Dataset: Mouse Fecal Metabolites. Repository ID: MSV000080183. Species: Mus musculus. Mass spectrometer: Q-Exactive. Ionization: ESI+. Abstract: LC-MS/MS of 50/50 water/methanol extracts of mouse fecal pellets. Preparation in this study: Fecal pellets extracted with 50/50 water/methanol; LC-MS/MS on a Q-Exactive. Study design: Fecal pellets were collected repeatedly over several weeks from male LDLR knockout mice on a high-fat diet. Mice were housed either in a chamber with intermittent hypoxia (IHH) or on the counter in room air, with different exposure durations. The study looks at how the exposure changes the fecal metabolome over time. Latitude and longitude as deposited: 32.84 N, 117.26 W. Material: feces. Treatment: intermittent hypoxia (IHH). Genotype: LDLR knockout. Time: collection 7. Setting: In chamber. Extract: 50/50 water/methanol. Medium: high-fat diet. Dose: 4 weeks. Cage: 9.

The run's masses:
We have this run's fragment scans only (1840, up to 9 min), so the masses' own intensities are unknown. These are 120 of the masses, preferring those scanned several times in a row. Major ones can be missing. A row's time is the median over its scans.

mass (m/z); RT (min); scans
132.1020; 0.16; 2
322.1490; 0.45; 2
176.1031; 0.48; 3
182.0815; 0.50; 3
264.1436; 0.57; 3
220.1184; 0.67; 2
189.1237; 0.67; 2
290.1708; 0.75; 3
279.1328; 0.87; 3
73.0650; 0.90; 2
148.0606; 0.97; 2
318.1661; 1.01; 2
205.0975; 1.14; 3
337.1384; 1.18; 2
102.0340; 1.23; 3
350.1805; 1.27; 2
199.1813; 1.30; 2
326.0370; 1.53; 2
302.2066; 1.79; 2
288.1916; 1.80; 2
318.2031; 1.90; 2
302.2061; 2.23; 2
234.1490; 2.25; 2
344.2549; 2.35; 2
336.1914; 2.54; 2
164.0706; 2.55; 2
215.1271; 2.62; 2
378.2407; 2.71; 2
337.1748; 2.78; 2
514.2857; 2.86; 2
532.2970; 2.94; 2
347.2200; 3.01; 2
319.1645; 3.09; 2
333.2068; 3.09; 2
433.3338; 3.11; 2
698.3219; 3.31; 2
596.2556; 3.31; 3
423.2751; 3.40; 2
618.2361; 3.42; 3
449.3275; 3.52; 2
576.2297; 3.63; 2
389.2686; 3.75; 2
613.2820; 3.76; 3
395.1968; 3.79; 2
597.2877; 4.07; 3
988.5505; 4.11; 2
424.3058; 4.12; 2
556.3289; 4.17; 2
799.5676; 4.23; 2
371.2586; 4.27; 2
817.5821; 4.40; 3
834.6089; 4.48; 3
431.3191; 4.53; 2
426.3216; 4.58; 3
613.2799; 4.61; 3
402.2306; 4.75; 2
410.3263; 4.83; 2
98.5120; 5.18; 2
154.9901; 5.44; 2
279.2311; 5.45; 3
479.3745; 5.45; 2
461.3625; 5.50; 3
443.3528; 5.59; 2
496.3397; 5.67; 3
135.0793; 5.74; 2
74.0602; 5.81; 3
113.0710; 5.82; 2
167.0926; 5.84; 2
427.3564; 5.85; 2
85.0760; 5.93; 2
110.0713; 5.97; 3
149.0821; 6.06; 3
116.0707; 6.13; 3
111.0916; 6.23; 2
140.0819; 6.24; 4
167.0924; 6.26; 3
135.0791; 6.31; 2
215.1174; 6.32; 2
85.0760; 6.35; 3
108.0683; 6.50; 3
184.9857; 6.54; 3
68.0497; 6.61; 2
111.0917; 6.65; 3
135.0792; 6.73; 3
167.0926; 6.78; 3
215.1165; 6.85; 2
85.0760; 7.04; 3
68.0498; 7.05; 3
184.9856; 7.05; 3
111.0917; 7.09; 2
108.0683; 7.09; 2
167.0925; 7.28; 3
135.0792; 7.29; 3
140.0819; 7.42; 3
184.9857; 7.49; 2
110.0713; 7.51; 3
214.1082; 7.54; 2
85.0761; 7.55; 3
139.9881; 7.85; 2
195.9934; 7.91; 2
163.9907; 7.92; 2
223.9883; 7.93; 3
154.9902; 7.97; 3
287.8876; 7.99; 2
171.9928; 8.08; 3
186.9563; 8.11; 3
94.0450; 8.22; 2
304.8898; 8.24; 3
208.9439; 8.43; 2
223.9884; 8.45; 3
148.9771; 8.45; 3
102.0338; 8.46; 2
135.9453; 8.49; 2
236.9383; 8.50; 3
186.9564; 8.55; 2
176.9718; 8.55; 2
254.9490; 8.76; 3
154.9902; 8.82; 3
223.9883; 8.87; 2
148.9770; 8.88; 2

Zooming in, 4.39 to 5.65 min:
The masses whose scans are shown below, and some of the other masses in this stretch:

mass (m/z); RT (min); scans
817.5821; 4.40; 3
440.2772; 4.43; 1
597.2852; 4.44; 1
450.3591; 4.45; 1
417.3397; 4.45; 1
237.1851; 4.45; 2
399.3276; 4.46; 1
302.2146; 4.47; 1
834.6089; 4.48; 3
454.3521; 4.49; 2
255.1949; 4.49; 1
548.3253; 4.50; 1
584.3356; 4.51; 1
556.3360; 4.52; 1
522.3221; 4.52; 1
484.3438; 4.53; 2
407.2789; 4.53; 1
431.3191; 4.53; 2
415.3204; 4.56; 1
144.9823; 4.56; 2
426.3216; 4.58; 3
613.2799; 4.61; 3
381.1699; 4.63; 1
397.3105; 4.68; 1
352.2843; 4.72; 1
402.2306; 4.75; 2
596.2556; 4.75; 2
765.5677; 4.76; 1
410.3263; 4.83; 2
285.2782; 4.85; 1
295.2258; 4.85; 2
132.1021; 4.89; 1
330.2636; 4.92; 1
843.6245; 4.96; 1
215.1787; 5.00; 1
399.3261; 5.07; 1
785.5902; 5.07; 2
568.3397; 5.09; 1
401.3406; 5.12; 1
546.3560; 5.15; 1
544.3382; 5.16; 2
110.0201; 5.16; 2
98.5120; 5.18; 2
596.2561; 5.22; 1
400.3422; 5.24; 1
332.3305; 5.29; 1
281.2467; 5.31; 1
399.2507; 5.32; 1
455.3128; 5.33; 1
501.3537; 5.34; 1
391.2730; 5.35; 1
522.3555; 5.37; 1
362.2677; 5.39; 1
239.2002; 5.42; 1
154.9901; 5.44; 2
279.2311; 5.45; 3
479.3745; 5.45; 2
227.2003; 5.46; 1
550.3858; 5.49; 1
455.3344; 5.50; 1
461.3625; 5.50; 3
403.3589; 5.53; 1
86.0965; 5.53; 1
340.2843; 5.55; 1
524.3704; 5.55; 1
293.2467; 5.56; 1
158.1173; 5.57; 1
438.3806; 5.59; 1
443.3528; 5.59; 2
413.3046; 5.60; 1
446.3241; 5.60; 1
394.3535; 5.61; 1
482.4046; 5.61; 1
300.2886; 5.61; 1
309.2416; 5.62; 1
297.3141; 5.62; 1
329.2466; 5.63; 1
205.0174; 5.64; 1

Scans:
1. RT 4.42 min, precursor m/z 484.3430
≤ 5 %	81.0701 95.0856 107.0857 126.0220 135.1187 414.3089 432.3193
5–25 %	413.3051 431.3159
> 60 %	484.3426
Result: Tentative composition C30H46NO4+. This ion alone may not settle the call.

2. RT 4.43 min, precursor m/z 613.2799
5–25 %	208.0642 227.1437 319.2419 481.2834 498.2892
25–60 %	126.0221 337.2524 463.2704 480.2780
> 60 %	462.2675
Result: Fragment formulas: 498.2892 C23H48NO6S2+, 227.1437 C16H19O+, 208.0642 C7H14NO4S+, 126.0221 C2H8NO3S+. Tentatively 3-Sulfocholyltaurine, CC(CCC(=O)NCCS(=O)(=O)O)C1CCC2C3C(O)CC4CC(OS(=O)(=O)O)CCC4(C)C3CC(O)C12C or a related isomer (C26H45NO10S2, [M+NH4]+). Class: Steroids and steroid derivatives.
Candidates for C26H45NO10S2 [M+NH4]+, with the chance of each:
- 3-Sulfocholyltaurine, CC(CCC(=O)NCCS(=O)(=O)O)C1CCC2C3C(O)CC4CC(OS(=O)(=O)O)CCC4(C)C3CC(O)C12C: 28%
- CC(CCC(=O)NCCS(=O)(=O)O)C1CCC2C3C(OS(=O)(=O)O)CC4CC(O)CCC4(C)C3CC(O)C12C: 14%
- CC(CCC(=O)NCCS(=O)(=O)O)C1CCC2C3C(O)CC4CC(O)CCC4(C)C3CC(OS(=O)(=O)O)C12C (in silico): 3%
- not listed: 55%

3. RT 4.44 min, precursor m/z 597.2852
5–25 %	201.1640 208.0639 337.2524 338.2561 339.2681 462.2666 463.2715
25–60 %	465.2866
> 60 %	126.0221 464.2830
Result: Peaks explained: 463.2715 C23H43O7S+, 462.2666 C22H40NO9+, 208.0639 C7H14NO4S+, 126.0221 C2H8NO3S+. Tentatively Taurochenodeoxycholic acid 3-sulfate, CC(CCC(=O)NCCS(=O)(=O)O)C1CCC2C3C(O)CC4CC(OS(=O)(=O)O)CCC4(C)C3CCC12C or a related isomer (C26H45NO9S2, [M+NH4]+).
Candidates for C26H45NO9S2 [M+NH4]+, with the chance of each:
- Taurochenodeoxycholic acid 3-sulfate, CC(CCC(=O)NCCS(=O)(=O)O)C1CCC2C3C(O)CC4CC(OS(=O)(=O)O)CCC4(C)C3CCC12C: 18%
- Taurochenodeoxycholic acid 7-sulfate, CC(CCC(=O)NCCS(=O)(=O)O)C1CCC2C3C(OS(=O)(=O)O)CC4CC(O)CCC4(C)C3CCC12C: 4%
- not listed: 78%

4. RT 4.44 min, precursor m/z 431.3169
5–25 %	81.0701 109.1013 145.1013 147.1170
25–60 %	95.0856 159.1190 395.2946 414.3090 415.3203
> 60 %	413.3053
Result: Fragment formulas: 413.3053 C27H41O3+, 395.2946 C27H39O2+. Tentatively CC(CCCC(CO)C(=O)O)C1CCC2C3C(O)CC4CC(O)CCC4(C)C3CC(O)C12C or a related isomer (C27H46O6, [M+H-2H2O]+). Class: Steroids and steroid derivatives.

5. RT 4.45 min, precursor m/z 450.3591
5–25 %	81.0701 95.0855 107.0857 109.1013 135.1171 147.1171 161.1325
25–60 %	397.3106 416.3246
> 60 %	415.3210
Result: Peaks explained: 415.3210 C27H43O3+, 397.3106 C27H41O2+. C27H48NO4+; most likely C27H44O4 as [M+NH4]+. No structure assigned. Class: Steroids and steroid derivatives.

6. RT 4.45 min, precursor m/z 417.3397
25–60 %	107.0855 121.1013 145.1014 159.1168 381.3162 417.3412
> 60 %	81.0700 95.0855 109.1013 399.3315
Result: Peaks explained: 381.3162 C27H41O+, 159.1168 C12H15+, 145.1014 C11H13+, 109.1013 C8H13+, 95.0855 C7H11+, 81.0700 C6H9+. Ion formula C27H45O3+; adduct and structure open. Class: Steroids and steroid derivatives.
Candidates for C27H44O3 [M+H]+, with the chance of each:
- Secalciferol, C=C1CCC(O)CC1=CC=C1CCCC2(C)C1CCC2C(C)CCC(O)C(C)(C)O: 20%
- C=C1CCC(O)CC1=CC=C1CCCC2(C)C1CCC2C(C)CCCC(C)(O)CO: 8%
- Calcitriol, C=C1C(=CC=C2CCCC3(C)C2CCC3C(C)CCCC(C)(C)O)CC(O)CC1O: 5%
- not listed: 67%

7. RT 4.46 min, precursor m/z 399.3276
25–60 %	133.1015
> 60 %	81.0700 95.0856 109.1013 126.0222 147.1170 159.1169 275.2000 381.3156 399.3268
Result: Fragment formulas: 381.3156 C27H41O+, 109.1013 C8H13+, 81.0700 C6H9+. Tentative composition C27H43O2+.

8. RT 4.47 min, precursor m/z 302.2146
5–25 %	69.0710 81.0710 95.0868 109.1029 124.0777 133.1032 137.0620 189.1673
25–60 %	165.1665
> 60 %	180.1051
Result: Tentative composition C16H32NO2S+. This scan alone may not settle the call.

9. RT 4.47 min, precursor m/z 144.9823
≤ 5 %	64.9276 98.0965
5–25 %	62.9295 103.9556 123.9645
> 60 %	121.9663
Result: Reads as inorganic or metal-containing ion.

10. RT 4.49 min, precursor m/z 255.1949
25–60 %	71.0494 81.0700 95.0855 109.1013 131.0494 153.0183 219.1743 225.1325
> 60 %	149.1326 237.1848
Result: Fragment formulas: 237.1848 C15H25O2+, 149.1326 C11H17+, 109.1013 C8H13+, 95.0855 C7H11+. Tentative composition C15H27O3+.

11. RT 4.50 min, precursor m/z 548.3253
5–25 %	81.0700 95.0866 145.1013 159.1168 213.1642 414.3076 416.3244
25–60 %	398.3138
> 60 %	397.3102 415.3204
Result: Assigned product ions: 159.1168 C12H15+, 145.1013 C11H13+, 81.0700 C6H9+. C27H50NO8S+; most likely C27H46O8S as [M+NH4]+. No structure assigned.

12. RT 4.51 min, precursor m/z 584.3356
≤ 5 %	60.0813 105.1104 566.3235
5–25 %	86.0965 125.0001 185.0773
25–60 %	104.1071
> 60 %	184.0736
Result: Assigned product ions: 184.0736 C5H15NO4P+, 104.1071 C5H14NO+. Tentatively the lipid LPC 22:6;O (C30H50NO8P, [M+H]+).

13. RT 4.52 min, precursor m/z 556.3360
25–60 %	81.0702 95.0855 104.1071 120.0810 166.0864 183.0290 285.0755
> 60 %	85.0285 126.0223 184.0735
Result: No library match. No formula scored well. Small ions: 120.0810 C8H10N+, 104.1071 C5H14NO+, 95.0855 C7H11+, 85.0285 C4H5O2+, 81.0702 C6H9+.

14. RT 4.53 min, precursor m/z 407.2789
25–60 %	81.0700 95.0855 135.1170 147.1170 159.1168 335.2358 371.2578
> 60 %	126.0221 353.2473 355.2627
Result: Assigned product ions: 371.2578 C24H35O3+, 353.2473 C24H33O2+, 335.2358 C24H31O+, 159.1168 C12H15+, 147.1170 C11H15+, 95.0855 C7H11+. C24H39O5+; most likely C24H38O5 as [M+H]+. No structure assigned. Class: Steroids and steroid derivatives.
Candidates for C24H38O5 [M+H]+, with the chance of each:
- 3-Dehydrocholic acid, CC(CCC(=O)O)C1CCC2C3C(O)CC4CC(=O)CCC4(C)C3CC(O)C12C: 18%
- 6alpha,7alpha-Dihydroxy-3-oxo-5beta-cholan-24-oic Acid, CC(CCC(=O)O)C1CCC2C3C(O)C(O)C4CC(=O)CCC4(C)C3CCC12C: 8%
- CC(CCC(=O)O)C1CCC2C3C(O)CC4CC(O)CCC4(C)C3C(=O)CC12C: 4%
- CC(CCC(=O)O)C1CC(=O)C2C3CCC4CC(O)CCC4(C)C3CC(O)C12C: 3%
- not listed: 67%

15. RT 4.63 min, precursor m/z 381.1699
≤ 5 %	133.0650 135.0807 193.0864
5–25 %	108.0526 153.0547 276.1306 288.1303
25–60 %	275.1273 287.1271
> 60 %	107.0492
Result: Assigned ions: 275.1273 C16H19O4+, 107.0492 C7H7O+. Tentative composition C23H25O5+.

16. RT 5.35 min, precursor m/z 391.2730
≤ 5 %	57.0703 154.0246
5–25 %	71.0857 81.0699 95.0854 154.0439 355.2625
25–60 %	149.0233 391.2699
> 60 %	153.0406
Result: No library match. Candidate ion formulas, none certain: C18H39N4O3S+ 0.08. Small ions: 95.0854 C7H11+, 81.0699 C6H9+, 71.0857 C5H11+.

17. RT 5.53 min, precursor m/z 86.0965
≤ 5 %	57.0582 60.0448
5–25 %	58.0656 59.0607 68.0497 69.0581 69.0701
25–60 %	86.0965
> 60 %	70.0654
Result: Fragment formulas: 70.0654 C4H8N+, 69.0701 C5H9+, 58.0656 C3H8N+. C5H12N+; most likely C5H11N as [M+H]+. No structure assigned.
Candidates for C5H11N [M+H]+, with the chance of each:
- Piperidine, C1CCNCC1: 9%
- Cyclopentylamine, NC1CCCC1: 4%
- not listed: 87%

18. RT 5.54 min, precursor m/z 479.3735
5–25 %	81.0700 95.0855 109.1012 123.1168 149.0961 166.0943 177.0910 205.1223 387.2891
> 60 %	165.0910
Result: Assigned product ions: 205.1223 C13H17O2+, 165.0910 C10H13O2+, 95.0855 C7H11+, 81.0700 C6H9+. C29H51O5+; most likely C29H50O5 as [M+H]+. No structure assigned. Class: Prenol lipids.

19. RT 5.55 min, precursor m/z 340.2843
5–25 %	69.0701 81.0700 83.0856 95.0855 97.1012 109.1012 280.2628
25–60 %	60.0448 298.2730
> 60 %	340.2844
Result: Peaks explained: 298.2730 C18H36NO2+, 95.0855 C7H11+, 83.0856 C6H11+, 60.0448 C2H6NO+. C20H38NO3+; most likely C20H37NO3 as [M+H]+. No structure assigned. Class: Fatty Acyls.

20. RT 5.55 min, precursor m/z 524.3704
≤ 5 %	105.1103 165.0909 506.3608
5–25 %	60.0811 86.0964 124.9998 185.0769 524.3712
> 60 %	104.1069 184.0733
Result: Assigned product ions: 184.0733 C5H15NO4P+, 104.1069 C5H14NO+, 86.0964 C5H12N+. [M+H]+ of LPC 18:0, C26H54NO7P (rule-based lipid annotation). The spectrum gives chain length, not branching or attachment site.

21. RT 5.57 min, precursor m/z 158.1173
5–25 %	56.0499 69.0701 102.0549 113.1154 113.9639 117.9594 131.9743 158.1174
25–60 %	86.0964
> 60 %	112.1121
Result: Ion formula C8H16NO2+; adduct and structure open. May be an in-source fragment.

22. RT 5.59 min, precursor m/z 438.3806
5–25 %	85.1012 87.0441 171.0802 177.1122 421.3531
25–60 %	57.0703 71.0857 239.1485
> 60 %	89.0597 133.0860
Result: C23H52NO6+; most likely C23H48O6 as [M+NH4]+. No structure assigned. Class: Organooxygen compounds.
Candidates for C23H48O6 [M+NH4]+, with the chance of each:
- 2-[2-[2-[2-(2-tridecoxyethoxy)ethoxy]ethoxy]ethoxy]ethanol, CCCCCCCCCCCCCOCCOCCOCCOCCOCCO: 49%
- not listed: 51%

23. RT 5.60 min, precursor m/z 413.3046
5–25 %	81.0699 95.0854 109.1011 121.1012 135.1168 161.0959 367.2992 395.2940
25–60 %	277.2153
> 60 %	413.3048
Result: Assigned ions: 367.2992 C26H39O+, 277.2153 C18H29O2+, 161.0959 C11H13O+, 135.1168 C10H15+, 95.0854 C7H11+, 81.0699 C6H9+. C27H41O3+; most likely C27H40O3 as [M+H]+. No structure assigned. Class: Steroids and steroid derivatives.
Candidates for C27H40O3 [M+H]+, with the chance of each:
- CC(CCCC(C)C1CCC2C3C=CC4=CC(=O)CCC4(C)C3CCC12C)C(=O)O (in silico): 15%
- COC(=O)CCCCC(C)C1CCC2C3C=CC4=CC(=O)CCC4(C)C3CCC12C: 4%
- not listed: 81%

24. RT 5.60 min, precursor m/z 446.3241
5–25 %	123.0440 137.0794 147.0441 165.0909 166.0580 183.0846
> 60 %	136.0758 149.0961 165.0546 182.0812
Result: Diagnostic: 136.0758 tyrosine immonium. C27H43NO4, seen as [M+H]+: FA 18:1 amide of tyrosine. Compound class: N-acyl amide.

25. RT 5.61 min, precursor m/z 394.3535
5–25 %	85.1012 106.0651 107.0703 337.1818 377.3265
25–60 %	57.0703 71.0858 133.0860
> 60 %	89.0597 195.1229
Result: Assigned ions: 377.3265 C21H45O5+, 195.1229 C8H19O5+, 107.0703 C4H11O3+, 85.1012 C6H13+, 71.0858 C5H11+, 57.0703 C4H9+. C21H48NO5+; most likely C21H44O5 as [M+NH4]+. No structure assigned. Class: Organooxygen compounds.

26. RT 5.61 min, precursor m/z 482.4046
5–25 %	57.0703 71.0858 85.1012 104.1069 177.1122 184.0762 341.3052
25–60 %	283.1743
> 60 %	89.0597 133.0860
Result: Fragment formulas: 283.1743 C12H27O7+, 85.1012 C6H13+, 71.0858 C5H11+, 57.0703 C4H9+. C25H56NO7+; most likely C25H52O7 as [M+NH4]+. No structure assigned. Class: Organooxygen compounds.

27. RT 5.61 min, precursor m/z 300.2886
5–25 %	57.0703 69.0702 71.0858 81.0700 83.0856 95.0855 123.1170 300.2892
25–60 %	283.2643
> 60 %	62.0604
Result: Assigned product ions: 283.2643 C18H35O2+, 123.1170 C9H15+, 95.0855 C7H11+, 81.0700 C6H9+, 62.0604 C2H8NO+, 57.0703 C4H9+. [M+H]+ of NAE 16:0, C18H37NO2 (rule-based lipid annotation). Branching and the place of the chain on the backbone are not determined.

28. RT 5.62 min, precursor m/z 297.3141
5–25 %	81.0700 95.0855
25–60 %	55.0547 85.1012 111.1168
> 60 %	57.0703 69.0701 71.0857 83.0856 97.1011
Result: Assigned product ions: 69.0701 C5H9+, 57.0703 C4H9+. Ion formula C20H41O+; adduct and structure open.

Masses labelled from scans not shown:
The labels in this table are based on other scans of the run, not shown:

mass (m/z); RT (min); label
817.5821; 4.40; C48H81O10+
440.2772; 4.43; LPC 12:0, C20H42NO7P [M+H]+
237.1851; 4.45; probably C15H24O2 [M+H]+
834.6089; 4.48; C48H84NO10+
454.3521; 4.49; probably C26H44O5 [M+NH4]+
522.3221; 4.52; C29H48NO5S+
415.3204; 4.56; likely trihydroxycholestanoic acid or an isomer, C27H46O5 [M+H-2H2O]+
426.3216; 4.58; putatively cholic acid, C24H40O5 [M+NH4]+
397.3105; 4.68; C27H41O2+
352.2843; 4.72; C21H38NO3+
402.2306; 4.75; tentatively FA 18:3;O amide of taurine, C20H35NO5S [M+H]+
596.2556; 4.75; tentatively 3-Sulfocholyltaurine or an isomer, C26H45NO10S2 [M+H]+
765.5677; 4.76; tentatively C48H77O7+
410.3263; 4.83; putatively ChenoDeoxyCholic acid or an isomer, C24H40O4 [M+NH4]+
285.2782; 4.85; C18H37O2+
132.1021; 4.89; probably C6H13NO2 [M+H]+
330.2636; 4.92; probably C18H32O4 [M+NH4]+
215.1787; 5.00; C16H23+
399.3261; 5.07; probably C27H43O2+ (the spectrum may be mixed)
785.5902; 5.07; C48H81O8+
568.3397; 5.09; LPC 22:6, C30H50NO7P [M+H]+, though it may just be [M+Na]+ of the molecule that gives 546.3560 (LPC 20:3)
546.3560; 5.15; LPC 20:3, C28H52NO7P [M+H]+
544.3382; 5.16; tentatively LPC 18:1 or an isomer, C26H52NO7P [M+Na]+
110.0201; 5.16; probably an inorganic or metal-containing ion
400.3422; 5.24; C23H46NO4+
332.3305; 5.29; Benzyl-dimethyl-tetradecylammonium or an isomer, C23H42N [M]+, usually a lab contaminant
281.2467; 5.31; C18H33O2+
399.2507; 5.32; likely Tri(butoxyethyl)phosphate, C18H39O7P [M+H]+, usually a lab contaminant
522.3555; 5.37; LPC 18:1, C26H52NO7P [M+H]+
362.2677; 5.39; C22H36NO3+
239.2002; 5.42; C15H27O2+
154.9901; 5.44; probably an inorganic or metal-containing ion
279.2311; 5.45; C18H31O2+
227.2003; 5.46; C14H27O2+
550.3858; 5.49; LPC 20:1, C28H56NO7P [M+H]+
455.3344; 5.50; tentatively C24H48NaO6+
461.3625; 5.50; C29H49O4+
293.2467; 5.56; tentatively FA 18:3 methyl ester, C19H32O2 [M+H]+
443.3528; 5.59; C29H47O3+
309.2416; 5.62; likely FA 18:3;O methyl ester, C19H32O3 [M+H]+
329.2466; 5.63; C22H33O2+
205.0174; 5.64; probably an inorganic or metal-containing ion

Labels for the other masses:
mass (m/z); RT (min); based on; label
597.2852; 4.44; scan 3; tentatively Taurochenodeoxycholic acid 3-sulfate or an isomer, C26H45NO9S2 [M+NH4]+
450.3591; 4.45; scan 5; probably C27H44O4 [M+NH4]+
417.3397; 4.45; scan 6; C27H45O3+
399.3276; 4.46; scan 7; tentatively C27H43O2+
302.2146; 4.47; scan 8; tentatively C16H32NO2S+
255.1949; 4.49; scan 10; tentatively C15H27O3+
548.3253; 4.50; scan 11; probably C27H46O8S [M+NH4]+
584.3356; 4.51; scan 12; tentatively LPC 22:6;O, C30H50NO8P [M+H]+
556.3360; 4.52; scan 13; unknown
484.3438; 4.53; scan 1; tentatively C30H46NO4+
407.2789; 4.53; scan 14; probably C24H38O5 [M+H]+
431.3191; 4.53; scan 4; tentatively CC(CCCC(CO)C(=O)O)C1CCC2C3C(O)CC4CC(O)CCC4(C)C3CC(O)C12C or an isomer, C27H46O6 [M+H-2H2O]+
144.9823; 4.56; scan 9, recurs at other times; probably an inorganic or metal-containing ion (perhaps background, or a peak's tail)
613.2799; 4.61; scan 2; tentatively 3-Sulfocholyltaurine or an isomer, C26H45NO10S2 [M+NH4]+
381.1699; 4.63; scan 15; tentatively C23H25O5+
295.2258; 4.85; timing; probably [M+H-H2O]+ of the molecule that gives 330.2636 (C18H32O4)
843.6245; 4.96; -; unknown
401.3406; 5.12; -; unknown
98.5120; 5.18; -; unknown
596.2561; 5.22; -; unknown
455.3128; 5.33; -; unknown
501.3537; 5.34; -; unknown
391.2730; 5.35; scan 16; unknown
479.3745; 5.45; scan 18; probably C29H50O5 [M+H]+
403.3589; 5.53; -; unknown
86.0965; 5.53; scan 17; probably C5H11N [M+H]+
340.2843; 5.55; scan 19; probably C20H37NO3 [M+H]+
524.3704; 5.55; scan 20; LPC 18:0, C26H54NO7P [M+H]+
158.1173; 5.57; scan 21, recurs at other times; C8H16NO2+ (perhaps background, or a peak's tail)
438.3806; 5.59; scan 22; probably C23H48O6 [M+NH4]+
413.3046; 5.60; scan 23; probably C27H40O3 [M+H]+
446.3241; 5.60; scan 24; putatively FA 18:1 amide of tyrosine, C27H43NO4 [M+H]+
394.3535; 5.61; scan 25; probably C21H44O5 [M+NH4]+
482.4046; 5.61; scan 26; probably C25H52O7 [M+NH4]+
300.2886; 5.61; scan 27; NAE 16:0, C18H37NO2 [M+H]+
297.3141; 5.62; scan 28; C20H41O+

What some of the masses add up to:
- At 4.92 min, 2 masses probably come from one molecule, C18H32O4: 330.2636 [M+NH4]+ and 295.2258 [M+H-H2O]+.